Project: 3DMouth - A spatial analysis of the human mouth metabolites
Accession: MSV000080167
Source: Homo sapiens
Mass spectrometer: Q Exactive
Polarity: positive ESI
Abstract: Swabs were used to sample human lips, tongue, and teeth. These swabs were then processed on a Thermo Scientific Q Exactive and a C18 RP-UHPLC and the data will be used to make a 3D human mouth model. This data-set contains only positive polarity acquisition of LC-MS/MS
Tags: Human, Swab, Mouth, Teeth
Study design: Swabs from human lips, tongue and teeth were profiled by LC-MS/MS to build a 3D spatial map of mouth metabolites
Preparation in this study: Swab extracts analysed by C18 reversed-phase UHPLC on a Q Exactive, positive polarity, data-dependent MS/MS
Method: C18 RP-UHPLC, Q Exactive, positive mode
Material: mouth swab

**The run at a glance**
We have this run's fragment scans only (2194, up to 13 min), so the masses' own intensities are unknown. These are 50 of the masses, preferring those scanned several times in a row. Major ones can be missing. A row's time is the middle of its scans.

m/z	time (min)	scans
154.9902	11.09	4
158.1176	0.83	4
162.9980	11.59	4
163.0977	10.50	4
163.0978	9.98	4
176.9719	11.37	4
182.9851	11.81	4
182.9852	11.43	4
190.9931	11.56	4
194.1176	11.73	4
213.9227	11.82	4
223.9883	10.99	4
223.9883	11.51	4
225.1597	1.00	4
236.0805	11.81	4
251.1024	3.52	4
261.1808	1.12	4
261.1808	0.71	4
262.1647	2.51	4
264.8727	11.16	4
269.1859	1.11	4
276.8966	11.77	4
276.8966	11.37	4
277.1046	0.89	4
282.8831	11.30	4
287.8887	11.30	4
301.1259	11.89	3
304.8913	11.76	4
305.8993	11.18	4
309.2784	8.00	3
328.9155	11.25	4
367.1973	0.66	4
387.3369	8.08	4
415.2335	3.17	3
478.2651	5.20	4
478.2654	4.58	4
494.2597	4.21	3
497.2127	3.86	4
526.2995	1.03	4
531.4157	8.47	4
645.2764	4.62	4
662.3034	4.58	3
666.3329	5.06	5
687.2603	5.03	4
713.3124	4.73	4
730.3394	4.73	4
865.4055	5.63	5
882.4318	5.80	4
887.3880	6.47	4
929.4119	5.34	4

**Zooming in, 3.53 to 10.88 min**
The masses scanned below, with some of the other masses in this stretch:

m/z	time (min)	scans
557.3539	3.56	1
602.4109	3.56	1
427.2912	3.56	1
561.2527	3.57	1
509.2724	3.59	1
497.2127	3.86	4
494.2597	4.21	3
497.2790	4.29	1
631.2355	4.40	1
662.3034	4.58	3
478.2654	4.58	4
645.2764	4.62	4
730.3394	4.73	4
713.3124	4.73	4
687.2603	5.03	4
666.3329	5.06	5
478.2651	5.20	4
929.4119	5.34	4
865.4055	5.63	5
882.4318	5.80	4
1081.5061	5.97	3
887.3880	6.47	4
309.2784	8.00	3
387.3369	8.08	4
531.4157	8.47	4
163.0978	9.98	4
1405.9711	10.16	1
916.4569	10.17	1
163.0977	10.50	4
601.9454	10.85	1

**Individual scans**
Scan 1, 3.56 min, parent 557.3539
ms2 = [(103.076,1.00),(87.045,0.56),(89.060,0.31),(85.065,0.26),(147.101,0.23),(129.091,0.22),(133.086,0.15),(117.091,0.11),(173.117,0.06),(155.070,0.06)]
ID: Tentatively C=CCOCCOCCOCCOCCOCCOCCOCCOCCOCCOCCOCCOC (C26H52O12, [M+H]+). Estimated probability 0.61. Likely class: Organooxygen compounds.
Fragment ions:
  85.065 C5H9O+
  87.045 C4H7O2+
  89.060 C4H9O2+
  103.076 C5H11O2+
  117.091 C6H13O2+
  129.091 C7H13O2+
  133.086 C6H13O3+
  147.101 C7H15O3+
  173.117 C9H17O3+
Possible structures for C26H52O12 [M+H]+ (probability):
  C=CCOCCOCCOCCOCCOCCOCCOCCOCCOCCOCCOCCOC 61%
  COCCOCCOCCOCCOCCOCCOCCOCCOCCOCCOC1CCCCO1 6%
  C=COCCCOCCOCCOCCOCCOCCOCCOCCOCCOCCOCCOC 3%
  none of these 30%

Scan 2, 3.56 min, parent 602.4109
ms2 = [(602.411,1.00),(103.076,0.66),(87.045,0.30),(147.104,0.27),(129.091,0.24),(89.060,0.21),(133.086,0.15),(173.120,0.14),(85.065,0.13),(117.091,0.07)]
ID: Ion formula probably C28H60NO12+. Estimated probability 0.60.
Fragment ions:
  85.065 C5H9O+
  87.045 C4H7O2+
  89.060 C4H9O2+
  103.076 C5H11O2+
  117.091 C6H13O2+
  129.091 C7H13O2+
  133.086 C6H13O3+
  173.120 C12H15N+•
  602.411 precursor

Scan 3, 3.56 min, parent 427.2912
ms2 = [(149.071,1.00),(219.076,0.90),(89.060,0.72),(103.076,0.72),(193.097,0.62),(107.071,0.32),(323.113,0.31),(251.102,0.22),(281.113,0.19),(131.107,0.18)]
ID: Ion formula probably C20H43O9+. Some main peaks are unassigned, so the spectrum may be mixed.

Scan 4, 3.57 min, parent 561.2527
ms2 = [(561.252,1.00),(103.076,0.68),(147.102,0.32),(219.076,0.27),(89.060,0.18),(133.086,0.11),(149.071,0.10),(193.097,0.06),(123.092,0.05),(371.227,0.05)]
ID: C24H42NaO13+; most likely C24H42O13 as [M+Na]+. No structure assigned. Estimated probability 0.85. Likely class: Carboxylic acids and derivatives. This ion alone may not settle the call.
Fragment ions:
  89.060 C4H9O2+
  103.076 C5H11O2+
  133.086 C6H13O3+
  147.102 C7H15O3+
  371.227 C16H35O9+
  561.252 precursor

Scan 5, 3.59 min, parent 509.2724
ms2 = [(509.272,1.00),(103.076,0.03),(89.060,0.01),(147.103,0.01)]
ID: Ion formula probably C22H46KO10+. This ion alone may not settle the call. Estimated probability 0.50.
Fragment ions:
  89.060 C4H9O2+
  103.076 C5H11O2+
  509.272 precursor

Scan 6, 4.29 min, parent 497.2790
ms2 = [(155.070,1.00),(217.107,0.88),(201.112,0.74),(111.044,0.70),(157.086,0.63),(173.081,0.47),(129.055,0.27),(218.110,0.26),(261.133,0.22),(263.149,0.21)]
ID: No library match. No formula scored well. Fragments with one fitting formula: 111.044 C6H7O2+.

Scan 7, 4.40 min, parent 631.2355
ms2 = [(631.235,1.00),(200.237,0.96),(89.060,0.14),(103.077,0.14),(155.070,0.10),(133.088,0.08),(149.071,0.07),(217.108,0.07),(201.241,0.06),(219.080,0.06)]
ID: Ion formula probably C27H44KO14+. This ion alone may not settle the call.

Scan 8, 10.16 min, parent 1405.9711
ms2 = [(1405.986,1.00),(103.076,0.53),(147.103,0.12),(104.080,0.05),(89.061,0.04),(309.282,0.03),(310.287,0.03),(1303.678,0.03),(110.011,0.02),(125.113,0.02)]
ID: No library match. No formula scored well. Fragments with one fitting formula: 103.076 C5H11O2+, 89.061 C4H9O2+.

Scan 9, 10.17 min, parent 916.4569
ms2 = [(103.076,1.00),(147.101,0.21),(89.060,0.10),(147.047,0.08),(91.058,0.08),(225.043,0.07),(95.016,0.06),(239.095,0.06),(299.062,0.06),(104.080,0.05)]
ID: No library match. No formula scored well. Fragments with one fitting formula: 103.076 C5H11O2+, 89.060 C4H9O2+.

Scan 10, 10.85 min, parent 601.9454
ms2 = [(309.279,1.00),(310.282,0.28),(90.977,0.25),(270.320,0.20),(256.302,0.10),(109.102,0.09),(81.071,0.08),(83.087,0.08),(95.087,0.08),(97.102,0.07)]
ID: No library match. No formula scored well. Fragments with one fitting formula: 109.102 C8H13+.

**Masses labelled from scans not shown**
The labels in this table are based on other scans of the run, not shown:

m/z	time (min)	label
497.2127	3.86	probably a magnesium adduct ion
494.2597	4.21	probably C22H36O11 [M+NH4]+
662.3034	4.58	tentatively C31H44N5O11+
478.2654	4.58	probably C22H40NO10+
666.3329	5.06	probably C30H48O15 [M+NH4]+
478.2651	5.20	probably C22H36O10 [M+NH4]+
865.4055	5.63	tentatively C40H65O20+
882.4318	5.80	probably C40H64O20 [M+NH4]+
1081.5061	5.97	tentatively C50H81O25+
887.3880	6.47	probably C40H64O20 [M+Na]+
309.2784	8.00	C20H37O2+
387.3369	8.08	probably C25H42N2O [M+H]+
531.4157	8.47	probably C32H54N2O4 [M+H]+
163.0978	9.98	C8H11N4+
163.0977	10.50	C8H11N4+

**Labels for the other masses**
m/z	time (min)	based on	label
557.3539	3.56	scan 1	tentatively C=CCOCCOCCOCCOCCOCCOCCOCCOCCOCCOCCOCCOC, C26H52O12 [M+H]+, usually a lab contaminant
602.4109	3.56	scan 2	tentatively C28H60NO12+, in a PEG-type series, so probably a contaminant
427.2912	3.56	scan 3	tentatively C20H43O9+ (the spectrum may be mixed)
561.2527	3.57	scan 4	probably C24H42O13 [M+Na]+
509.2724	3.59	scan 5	tentatively C22H46KO10+
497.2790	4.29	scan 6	unknown
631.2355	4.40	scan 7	tentatively C27H44KO14+
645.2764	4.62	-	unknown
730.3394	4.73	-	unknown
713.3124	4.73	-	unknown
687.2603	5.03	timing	probably [M+K]+ of the molecule that gives 666.3329 (C30H48O15)
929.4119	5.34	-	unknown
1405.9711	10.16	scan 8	unknown
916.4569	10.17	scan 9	unknown
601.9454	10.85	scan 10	unknown

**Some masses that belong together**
- At 5.06 min, 2 masses probably come from one molecule, C30H48O15: 666.3329 [M+NH4]+ and 687.2603 [M+K]+.